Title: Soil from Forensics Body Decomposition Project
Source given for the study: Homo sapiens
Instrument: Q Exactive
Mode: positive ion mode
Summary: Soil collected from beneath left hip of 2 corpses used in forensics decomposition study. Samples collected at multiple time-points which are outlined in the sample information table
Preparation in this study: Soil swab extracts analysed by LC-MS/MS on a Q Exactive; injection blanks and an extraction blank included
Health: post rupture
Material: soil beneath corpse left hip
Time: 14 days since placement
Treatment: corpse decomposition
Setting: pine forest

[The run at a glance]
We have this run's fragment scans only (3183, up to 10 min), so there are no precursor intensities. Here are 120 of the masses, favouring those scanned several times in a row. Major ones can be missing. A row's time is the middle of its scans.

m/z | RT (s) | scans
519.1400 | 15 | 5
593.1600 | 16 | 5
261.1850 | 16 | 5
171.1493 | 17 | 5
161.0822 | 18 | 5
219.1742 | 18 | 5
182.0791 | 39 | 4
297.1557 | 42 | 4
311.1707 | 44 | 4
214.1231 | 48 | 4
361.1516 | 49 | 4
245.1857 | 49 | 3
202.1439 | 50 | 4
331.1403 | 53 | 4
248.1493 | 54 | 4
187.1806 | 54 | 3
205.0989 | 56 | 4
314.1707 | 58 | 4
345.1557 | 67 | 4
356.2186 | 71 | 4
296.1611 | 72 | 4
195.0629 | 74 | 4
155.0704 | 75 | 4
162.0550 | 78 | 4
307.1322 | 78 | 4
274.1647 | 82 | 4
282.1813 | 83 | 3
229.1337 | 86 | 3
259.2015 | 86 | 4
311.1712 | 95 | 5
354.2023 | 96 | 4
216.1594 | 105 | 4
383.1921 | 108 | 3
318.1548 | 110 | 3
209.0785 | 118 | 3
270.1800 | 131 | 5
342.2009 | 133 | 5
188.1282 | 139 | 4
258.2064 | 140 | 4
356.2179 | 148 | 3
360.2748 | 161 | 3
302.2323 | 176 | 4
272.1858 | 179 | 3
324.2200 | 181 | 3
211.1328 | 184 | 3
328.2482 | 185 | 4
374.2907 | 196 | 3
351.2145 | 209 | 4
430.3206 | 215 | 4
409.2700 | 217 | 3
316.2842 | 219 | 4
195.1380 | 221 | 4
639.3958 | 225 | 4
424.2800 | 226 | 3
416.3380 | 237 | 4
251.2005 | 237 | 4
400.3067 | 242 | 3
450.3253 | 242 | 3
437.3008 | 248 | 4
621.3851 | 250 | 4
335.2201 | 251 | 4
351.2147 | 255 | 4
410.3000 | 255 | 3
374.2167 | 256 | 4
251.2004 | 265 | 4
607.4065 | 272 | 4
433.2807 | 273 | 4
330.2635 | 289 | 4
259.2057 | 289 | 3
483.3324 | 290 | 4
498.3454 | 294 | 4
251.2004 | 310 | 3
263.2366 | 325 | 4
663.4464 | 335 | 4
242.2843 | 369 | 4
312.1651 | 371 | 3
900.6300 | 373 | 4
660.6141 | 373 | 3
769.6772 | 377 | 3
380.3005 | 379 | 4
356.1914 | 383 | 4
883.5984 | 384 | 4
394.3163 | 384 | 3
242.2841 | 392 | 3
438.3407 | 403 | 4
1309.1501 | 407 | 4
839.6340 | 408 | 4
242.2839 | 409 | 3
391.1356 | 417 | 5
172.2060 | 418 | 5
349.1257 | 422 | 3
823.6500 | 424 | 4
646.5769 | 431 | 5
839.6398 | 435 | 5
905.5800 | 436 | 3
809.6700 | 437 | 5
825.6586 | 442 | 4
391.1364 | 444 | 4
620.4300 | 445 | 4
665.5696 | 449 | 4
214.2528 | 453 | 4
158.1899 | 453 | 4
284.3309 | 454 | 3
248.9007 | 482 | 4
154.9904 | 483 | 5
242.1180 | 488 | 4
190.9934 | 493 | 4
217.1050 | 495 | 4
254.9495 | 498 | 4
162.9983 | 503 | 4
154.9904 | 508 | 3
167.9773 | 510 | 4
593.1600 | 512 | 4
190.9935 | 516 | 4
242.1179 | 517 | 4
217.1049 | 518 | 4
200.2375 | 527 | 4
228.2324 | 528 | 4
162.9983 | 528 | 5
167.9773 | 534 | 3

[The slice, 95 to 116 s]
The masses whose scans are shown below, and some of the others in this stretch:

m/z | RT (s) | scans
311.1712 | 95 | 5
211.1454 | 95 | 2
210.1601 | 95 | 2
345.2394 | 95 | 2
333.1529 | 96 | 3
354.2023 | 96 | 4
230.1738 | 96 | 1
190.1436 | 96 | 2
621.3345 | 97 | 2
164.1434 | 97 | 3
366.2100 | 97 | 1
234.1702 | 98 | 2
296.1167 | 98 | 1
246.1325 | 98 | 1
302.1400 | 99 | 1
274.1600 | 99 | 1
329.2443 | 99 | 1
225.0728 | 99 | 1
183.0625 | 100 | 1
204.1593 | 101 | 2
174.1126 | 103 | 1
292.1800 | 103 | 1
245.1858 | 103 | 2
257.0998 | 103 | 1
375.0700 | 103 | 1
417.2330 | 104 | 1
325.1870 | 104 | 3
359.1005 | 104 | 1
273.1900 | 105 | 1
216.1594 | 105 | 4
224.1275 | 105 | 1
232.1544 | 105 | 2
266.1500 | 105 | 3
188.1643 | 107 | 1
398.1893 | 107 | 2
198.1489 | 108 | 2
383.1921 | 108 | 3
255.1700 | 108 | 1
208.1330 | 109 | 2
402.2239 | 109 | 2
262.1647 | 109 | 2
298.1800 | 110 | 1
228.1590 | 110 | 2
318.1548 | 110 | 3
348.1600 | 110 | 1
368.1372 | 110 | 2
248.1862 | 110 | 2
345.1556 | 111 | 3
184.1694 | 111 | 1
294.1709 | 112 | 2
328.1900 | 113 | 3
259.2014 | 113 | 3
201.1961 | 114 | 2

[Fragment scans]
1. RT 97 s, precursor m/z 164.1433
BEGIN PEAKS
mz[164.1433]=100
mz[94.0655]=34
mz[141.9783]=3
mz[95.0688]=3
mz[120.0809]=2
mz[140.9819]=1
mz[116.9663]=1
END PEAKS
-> C11H18N+; most likely C11H17N as [M+H]+. No structure assigned. (p = 0.96).
Peak assignments: 164.1433: C11H18N+ (precursor); 120.0809: C8H10N+ (C3H8 lost); 94.0655: C6H8N+ (C5H10 lost)

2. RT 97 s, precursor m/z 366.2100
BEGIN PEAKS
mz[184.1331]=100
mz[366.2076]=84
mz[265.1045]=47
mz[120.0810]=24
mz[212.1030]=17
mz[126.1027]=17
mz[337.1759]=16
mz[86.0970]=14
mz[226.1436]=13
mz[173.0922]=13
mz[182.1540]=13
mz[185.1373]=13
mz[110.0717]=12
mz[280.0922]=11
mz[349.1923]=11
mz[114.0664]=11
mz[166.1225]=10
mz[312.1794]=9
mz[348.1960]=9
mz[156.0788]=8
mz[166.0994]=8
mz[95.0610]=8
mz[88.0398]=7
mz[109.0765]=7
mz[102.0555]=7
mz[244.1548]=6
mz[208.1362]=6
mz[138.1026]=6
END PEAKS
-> Tentative formulas, best first: C20H32NO3S+ 0.55. Top candidate: [M+H]+ of C20H31NO3S. If C20H32NO3S+: assigned product ions: 312.1794 C20H26NS+, 226.1436 C12H20NO3+, 208.1362 C9H22NO2S+, 184.1331 C10H18NO2+, 182.1540 C11H20NO+, 166.1225 C10H16NO+, 120.0810 C8H10N+, 102.0555 C4H8NO2+, 88.0398 C3H6NO2+, 86.0970 C5H12N+.

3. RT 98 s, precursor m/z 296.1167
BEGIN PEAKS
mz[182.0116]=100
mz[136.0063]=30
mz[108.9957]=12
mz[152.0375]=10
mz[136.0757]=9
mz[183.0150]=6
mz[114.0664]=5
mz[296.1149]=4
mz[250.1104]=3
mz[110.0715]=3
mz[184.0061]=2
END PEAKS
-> C11H22NO6S+; most likely C11H21NO6S as [M+H]+. No structure assigned. (p = 0.87). Class: Carboxylic acids and derivatives.
Peak assignments: 296.1149: C11H22NO6S+ (precursor); 182.0116: C4H8NO5S+; 152.0375: C4H10NO3S+; 136.0757: C8H10NO+; 136.0063: C3H6NO3S+; 108.9957: C2H5O3S+
Possible structures for C11H21NO6S [M+H]+ (probability): 0.19 CCCCCC(=O)CC(NCCS(=O)(=O)O)C(=O)O (in silico); 0.81 none of these

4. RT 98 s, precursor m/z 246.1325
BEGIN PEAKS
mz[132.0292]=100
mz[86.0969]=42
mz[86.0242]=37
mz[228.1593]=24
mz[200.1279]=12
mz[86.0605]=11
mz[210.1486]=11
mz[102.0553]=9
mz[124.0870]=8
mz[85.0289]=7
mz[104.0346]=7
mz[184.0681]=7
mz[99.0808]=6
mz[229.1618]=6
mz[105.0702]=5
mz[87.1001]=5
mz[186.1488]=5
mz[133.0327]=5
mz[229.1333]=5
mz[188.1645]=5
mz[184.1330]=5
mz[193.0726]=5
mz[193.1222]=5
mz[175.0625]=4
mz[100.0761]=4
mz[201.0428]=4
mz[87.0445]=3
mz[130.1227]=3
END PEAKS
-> C11H20NO5+; most likely C11H19NO5 as [M+H]+. No structure assigned. (p = 0.92). Class: Carboxylic acids and derivatives.
Peak assignments: 200.1279: C10H18NO3+ (CH2O2 lost); 184.1330: C10H18NO2+ (CH2O3 lost); 132.0292: C4H6NO4+; 105.0702: C8H9+; 104.0346: C3H6NO3+; 102.0553: C4H8NO2+; 99.0808: C6H11O+; 86.0969: C5H12N+; 86.0605: C4H8NO+; 86.0242: C3H4NO2+; 85.0289: C4H5O2+
Possible structures for C11H19NO5 [M+H]+ (probability): 0.20 CCCCCC(=O)CC(NCC(=O)O)C(=O)O (in silico); 0.80 none of these

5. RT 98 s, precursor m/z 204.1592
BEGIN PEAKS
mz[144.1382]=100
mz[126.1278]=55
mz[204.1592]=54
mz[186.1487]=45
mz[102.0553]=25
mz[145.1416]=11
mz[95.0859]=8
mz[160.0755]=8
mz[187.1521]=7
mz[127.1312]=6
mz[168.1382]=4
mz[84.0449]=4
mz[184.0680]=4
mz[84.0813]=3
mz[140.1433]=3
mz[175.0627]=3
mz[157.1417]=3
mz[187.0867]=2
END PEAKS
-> C10H22NO3+; most likely C10H21NO3 as [M+H]+. No structure assigned. (p = 0.97). Class: Carboxylic acids and derivatives.
Peak assignments: 204.1592: C10H22NO3+ (precursor); 186.1487: C10H20NO2+ (H2O lost); 168.1382: C10H18NO+ (2 H2O lost); 144.1382: C8H18NO+ (C2H4O2 lost); 126.1278: C8H16N+ (C2H6O3 lost); 102.0553: C4H8NO2+; 95.0859: C7H11+

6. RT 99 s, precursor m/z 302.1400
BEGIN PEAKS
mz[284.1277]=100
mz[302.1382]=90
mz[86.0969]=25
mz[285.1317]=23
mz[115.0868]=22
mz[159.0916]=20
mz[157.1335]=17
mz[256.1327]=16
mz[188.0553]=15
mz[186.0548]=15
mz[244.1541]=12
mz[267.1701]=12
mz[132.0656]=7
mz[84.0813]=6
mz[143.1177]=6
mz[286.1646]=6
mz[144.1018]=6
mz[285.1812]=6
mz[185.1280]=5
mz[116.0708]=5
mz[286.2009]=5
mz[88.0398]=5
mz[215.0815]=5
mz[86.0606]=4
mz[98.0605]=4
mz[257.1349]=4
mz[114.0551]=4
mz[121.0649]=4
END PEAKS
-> Best ion formula, uncertain: C17H20NO4+. (p = 0.52).
Peak assignments: 302.1382: C17H20NO4+ (precursor); 284.1277: C17H18NO3+ (H2O lost); 256.1327: C16H18NO2+ (CH2O2 lost); 186.0548: C11H8NO2+; 144.1018: C7H14NO2+; 132.0656: C5H10NO3+; 121.0649: C8H9O+; 116.0708: C5H10NO2+; 114.0551: C5H8NO2+; 98.0605: C5H8NO+; 88.0398: C3H6NO2+; 86.0969: C5H12N+; 86.0606: C4H8NO+; 84.0813: C5H10N+

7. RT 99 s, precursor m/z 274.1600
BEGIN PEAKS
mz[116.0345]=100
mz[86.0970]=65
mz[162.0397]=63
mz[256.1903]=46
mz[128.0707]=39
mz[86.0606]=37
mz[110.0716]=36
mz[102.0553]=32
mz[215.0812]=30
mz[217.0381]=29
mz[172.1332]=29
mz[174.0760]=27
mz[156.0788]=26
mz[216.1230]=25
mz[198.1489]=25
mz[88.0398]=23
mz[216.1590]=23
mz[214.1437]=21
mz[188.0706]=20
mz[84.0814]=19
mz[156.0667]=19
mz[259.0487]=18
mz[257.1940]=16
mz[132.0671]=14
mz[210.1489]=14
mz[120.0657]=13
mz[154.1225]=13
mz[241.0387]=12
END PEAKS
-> Low-mass fragments fit 128.0707 C6H10NO2+, 110.0716 C5H8N3+, 102.0553 C4H8NO2+, 88.0398 C3H6NO2+, 86.0970 C5H12N+, 86.0606 C4H8NO+, 84.0814 C5H10N+.

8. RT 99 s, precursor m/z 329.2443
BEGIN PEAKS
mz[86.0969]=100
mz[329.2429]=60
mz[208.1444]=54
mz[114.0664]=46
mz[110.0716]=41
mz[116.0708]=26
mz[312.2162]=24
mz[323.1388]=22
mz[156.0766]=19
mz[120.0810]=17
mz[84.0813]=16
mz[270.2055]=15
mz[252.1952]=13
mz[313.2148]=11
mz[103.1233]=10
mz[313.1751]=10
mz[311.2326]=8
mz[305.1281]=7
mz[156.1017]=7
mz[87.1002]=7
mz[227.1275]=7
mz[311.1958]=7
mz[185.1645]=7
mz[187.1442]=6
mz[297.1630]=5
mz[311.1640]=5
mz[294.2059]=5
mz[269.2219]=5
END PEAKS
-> Low-mass fragments fit 120.0810 C8H10N+, 116.0708 C5H10NO2+, 114.0664 C4H8N3O+, 110.0716 C5H8N3+, 103.1233 C5H15N2+, 86.0969 C5H12N+, 84.0813 C5H10N+.

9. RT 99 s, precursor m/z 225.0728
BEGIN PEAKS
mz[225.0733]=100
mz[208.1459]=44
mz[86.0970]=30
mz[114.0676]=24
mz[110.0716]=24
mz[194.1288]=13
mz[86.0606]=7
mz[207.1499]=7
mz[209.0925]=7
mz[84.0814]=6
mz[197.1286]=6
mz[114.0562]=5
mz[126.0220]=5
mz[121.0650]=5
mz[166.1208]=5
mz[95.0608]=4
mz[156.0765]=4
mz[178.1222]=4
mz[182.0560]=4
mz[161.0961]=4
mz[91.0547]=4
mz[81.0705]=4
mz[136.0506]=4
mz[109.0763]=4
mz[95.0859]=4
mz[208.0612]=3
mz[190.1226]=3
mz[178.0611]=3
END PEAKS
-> Low-mass fragments fit 156.0765 C6H10N3O2+, 95.0859 C7H11+, 81.0705 C6H9+.

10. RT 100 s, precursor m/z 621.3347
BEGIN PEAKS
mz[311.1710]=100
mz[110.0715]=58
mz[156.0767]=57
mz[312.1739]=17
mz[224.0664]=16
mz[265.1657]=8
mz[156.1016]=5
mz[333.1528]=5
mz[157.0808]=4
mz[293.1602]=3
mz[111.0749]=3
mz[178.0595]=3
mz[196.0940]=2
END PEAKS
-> C28H45N8O8+; most likely C14H22N4O4 as [2M+H]+. No structure assigned. This ion alone may not settle the call. (p = 0.85).
Peak assignments: 333.1528: C11H21N6O6+; 224.0664: C9H10N3O4+; 156.1016: C8H14NO2+; 156.0767: C6H10N3O2+; 110.0715: C5H8N3+

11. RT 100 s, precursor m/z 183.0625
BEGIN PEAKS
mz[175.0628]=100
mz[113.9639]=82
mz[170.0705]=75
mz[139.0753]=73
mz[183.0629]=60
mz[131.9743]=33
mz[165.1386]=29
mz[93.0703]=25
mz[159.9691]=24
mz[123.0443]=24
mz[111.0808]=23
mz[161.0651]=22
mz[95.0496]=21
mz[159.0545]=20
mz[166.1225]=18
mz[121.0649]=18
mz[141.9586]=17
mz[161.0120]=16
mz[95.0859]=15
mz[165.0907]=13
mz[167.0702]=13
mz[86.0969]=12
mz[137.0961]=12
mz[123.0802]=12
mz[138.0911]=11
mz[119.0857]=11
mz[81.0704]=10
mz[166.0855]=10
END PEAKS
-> Low-mass fragments fit 111.0808 C7H11O+, 81.0704 C6H9+.

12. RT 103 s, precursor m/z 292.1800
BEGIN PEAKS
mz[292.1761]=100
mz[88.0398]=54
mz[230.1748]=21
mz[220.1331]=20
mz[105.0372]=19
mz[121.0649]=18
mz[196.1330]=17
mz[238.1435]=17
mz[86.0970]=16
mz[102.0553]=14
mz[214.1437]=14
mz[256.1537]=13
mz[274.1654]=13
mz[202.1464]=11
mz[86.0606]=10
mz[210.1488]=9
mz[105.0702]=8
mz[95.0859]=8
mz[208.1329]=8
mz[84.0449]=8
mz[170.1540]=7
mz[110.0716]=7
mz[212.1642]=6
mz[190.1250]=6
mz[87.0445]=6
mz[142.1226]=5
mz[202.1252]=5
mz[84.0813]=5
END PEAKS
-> Low-mass fragments fit 170.1540 C10H20NO+, 142.1226 C8H16NO+, 110.0716 C5H8N3+, 105.0702 C8H9+, 102.0553 C4H8NO2+, 95.0859 C7H11+, 88.0398 C3H6NO2+, 87.0445 C4H7O2+, 86.0970 C5H12N+, 86.0606 C4H8NO+, 84.0813 C5H10N+, 84.0449 C4H6NO+.

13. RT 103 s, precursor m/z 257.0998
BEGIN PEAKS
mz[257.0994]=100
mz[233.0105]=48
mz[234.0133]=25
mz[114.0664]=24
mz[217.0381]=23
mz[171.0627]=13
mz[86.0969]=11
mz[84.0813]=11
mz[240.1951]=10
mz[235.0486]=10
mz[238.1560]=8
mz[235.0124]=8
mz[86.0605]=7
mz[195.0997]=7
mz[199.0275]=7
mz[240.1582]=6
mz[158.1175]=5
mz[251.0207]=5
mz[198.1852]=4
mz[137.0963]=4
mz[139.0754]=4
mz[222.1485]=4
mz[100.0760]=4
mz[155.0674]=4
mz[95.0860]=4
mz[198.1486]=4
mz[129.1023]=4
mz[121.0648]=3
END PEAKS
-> Low-mass fragments fit 121.0648 C8H9O+, 114.0664 C4H8N3O+, 100.0760 C5H10NO+, 95.0860 C7H11+, 86.0969 C5H12N+, 86.0605 C4H8NO+, 84.0813 C5H10N+.

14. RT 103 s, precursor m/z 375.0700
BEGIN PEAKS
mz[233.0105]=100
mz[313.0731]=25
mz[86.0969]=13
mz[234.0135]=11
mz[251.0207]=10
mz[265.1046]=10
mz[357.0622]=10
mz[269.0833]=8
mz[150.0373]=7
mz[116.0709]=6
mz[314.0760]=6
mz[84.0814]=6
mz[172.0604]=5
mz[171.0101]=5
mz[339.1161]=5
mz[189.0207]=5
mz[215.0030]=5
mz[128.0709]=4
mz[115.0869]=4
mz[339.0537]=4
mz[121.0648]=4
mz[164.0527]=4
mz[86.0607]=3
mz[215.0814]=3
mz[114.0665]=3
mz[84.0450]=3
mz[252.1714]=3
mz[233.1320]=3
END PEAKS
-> Low-mass fragments fit 116.0709 C5H10NO2+, 86.0969 C5H12N+, 84.0814 C5H10N+.

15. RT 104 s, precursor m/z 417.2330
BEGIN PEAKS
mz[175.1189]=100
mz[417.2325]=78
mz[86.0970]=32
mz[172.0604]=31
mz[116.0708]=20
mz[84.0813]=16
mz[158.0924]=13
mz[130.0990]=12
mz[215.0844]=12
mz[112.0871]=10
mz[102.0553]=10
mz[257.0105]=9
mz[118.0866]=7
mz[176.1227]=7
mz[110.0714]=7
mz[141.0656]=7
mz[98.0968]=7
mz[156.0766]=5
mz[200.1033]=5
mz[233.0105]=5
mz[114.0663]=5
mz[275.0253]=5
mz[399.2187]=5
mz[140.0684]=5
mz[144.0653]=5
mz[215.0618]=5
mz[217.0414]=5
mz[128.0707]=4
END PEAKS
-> Low-mass fragments fit 158.0924 C6H12N3O2+, 156.0766 C6H10N3O2+, 141.0656 C6H9N2O2+, 118.0866 C5H12NO2+, 116.0708 C5H10NO2+, 112.0871 C5H10N3+, 110.0714 C5H8N3+, 102.0553 C4H8NO2+, 98.0968 C6H12N+, 86.0970 C5H12N+, 84.0813 C5H10N+.

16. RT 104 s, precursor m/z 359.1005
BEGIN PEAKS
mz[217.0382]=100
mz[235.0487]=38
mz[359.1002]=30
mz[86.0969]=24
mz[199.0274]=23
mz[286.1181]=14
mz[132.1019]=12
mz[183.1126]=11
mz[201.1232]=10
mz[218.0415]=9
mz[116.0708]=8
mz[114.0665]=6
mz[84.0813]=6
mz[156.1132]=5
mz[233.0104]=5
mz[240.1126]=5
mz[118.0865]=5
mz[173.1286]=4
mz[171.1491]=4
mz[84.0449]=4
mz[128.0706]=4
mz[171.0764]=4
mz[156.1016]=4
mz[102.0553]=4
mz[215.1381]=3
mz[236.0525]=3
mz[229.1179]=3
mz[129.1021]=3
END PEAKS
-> Low-mass fragments fit 156.1132 C7H14N3O+, 132.1019 C6H14NO2+, 118.0865 C5H12NO2+, 116.0708 C5H10NO2+, 114.0665 C4H8N3O+, 86.0969 C5H12N+, 84.0813 C5H10N+.

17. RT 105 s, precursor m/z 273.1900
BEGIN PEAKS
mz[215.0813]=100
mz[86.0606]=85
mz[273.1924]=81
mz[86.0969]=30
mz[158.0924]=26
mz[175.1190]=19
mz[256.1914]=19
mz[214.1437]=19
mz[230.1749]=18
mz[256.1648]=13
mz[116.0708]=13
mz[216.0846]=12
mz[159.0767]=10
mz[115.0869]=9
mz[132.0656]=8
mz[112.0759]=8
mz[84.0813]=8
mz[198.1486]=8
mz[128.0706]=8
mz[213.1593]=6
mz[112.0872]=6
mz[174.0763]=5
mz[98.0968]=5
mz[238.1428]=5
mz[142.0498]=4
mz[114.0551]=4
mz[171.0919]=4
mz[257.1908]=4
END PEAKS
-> Mass differences fit NH3 to 256.1648. Low-mass fragments fit 86.0969 C5H12N+.

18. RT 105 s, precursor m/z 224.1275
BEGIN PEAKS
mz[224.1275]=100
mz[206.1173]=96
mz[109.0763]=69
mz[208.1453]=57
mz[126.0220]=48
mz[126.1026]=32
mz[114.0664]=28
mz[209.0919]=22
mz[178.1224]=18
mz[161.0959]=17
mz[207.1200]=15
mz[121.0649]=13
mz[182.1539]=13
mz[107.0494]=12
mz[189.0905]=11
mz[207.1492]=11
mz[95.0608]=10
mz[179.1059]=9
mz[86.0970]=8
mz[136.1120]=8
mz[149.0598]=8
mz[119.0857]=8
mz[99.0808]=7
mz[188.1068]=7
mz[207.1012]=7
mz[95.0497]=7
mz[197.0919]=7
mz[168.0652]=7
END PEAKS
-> Best ion formula, uncertain: C12H18NO3+.

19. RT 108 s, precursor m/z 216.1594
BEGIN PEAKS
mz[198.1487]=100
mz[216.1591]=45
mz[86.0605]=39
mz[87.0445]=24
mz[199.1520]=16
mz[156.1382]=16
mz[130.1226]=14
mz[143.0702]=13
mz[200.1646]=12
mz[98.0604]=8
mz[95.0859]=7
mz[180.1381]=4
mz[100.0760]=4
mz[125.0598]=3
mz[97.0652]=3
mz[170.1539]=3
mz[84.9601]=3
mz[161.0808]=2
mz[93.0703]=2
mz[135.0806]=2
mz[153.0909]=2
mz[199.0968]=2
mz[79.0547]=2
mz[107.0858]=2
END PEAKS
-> The ion is C11H22NO3+. (p = 1.00). Class: Carboxylic acids and derivatives.
Peak assignments: 216.1591: C11H22NO3+ (precursor); 198.1487: C11H20NO2+ (H2O lost); 180.1381: C11H18NO+ (2 H2O lost); 156.1382: C9H18NO+ (C2H4O2 lost); 143.0702: C7H11O3+ (C4H11N lost); 130.1226: C7H16NO+ (C4H6O2 lost); 98.0604: C5H8NO+; 95.0859: C7H11+; 87.0445: C4H7O2+; 86.0605: C4H8NO+

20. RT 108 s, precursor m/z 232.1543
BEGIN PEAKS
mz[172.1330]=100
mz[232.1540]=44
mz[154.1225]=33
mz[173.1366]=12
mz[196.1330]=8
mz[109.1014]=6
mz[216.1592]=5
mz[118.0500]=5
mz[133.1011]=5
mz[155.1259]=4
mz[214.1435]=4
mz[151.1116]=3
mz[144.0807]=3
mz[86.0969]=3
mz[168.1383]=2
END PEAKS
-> The ion is C11H22NO4+. (p = 1.00).
Peak assignments: 232.1540: C11H22NO4+ (precursor); 196.1330: C11H18NO2+ (2 H2O lost); 172.1330: C9H18NO2+ (C2H4O2 lost); 154.1225: C9H16NO+ (C2H6O3 lost); 118.0500: C4H8NO3+; 109.1014: C8H13+

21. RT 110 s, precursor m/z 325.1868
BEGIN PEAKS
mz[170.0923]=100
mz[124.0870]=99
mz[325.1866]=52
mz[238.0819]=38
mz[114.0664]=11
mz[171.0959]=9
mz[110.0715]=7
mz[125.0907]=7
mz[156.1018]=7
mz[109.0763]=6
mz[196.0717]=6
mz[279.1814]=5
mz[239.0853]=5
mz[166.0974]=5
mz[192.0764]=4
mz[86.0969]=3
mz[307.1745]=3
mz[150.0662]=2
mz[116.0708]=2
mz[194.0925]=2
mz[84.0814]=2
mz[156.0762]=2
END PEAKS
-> C15H25N4O4+; most likely C15H24N4O4 as [M+H]+. No structure assigned. (p = 1.00). Class: Carboxylic acids and derivatives.
Peak assignments: 325.1866: C15H25N4O4+ (precursor); 279.1814: C14H23N4O2+ (CH2O2 lost); 238.0819: C10H12N3O4+ (C5H13N lost); 196.0717: C8H10N3O3+; 170.0923: C7H12N3O2+; 166.0974: C8H12N3O+; 156.1018: C8H14NO2+; 124.0870: C6H10N3+; 114.0664: C4H8N3O+; 110.0715: C5H8N3+; 109.0763: C6H9N2+

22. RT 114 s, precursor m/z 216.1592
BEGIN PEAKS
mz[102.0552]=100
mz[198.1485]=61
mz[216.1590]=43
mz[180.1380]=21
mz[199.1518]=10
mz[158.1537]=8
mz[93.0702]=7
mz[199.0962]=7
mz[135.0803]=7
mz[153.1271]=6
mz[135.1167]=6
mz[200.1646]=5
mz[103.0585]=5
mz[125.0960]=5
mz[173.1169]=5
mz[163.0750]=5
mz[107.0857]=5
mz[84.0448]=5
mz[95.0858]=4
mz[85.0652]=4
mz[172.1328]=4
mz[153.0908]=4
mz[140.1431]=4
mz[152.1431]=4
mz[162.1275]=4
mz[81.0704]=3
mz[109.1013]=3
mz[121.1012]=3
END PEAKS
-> The ion is C11H22NO3+. This scan alone may not settle the call. (p = 0.92).
Peak assignments: 216.1590: C11H22NO3+ (precursor); 198.1485: C11H20NO2+ (H2O lost); 180.1380: C11H18NO+ (2 H2O lost); 173.1169: C9H17O3+ (C2H5N lost); 158.1537: C9H20NO+ (C2H2O2 lost); 153.1271: C10H17O+ (CH5NO2 lost); 135.1167: C10H15+; 135.0803: C9H11O+; 107.0857: C8H11+; 102.0552: C4H8NO2+; 95.0858: C7H11+; 93.0702: C7H9+; 84.0448: C4H6NO+

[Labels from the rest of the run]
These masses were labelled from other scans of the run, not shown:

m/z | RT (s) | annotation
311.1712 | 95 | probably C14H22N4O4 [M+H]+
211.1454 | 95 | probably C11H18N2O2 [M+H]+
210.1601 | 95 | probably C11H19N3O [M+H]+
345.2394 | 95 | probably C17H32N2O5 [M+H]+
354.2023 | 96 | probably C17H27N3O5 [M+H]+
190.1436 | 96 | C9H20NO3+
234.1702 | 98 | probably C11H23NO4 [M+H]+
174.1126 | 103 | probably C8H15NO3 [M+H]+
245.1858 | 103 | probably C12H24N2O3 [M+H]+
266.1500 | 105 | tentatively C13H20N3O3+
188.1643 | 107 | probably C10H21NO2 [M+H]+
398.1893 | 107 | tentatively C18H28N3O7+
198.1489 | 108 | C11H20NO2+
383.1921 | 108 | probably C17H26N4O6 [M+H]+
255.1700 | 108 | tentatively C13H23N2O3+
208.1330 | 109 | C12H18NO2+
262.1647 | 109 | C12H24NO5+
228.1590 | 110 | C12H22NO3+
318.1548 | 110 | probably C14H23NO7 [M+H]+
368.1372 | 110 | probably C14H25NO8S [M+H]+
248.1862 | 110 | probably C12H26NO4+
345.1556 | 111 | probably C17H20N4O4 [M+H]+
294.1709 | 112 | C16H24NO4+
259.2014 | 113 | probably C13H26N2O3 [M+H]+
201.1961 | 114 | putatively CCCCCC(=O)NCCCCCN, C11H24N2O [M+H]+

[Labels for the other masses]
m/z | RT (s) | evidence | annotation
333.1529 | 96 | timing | probably [M+Na]+ of the molecule that gives 311.1712 (C14H22N4O4)
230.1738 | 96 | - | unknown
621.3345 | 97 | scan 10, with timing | probably [2M+H]+ of the molecule that gives 311.1712 (C14H22N4O4)
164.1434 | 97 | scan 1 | probably C11H17N [M+H]+
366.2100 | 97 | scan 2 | unknown
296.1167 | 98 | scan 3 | probably C11H21NO6S [M+H]+
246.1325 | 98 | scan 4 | probably C11H19NO5 [M+H]+
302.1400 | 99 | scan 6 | tentatively C17H20NO4+
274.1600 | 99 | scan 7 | unknown
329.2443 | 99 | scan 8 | unknown
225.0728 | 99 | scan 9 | unknown
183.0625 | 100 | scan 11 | unknown
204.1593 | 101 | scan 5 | probably C10H21NO3 [M+H]+
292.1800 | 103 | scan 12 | unknown
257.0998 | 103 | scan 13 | unknown
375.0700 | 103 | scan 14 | unknown
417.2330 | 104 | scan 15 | unknown
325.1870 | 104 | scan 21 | probably C15H24N4O4 [M+H]+
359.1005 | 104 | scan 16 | unknown
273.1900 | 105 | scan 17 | unknown
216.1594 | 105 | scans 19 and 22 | C11H22NO3+
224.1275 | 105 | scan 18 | tentatively C12H18NO3+
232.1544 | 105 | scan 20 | C11H22NO4+
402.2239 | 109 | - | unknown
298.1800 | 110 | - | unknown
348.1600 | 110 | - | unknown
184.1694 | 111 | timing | probably [M+H-NH3]+ of the molecule that gives 201.1961 (putatively CCCCCC(=O)NCCCCCN)
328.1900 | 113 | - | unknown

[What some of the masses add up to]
- At 95 s, 3 masses probably come from one molecule, C14H22N4O4: 311.1712 [M+H]+, 333.1529 [M+Na]+ and 621.3345 [2M+H]+.
- At 114 s, 2 masses probably come from one molecule, putatively CCCCCC(=O)NCCCCCN (C11H24N2O): 201.1961 [M+H]+ and 184.1694 [M+H-NH3]+.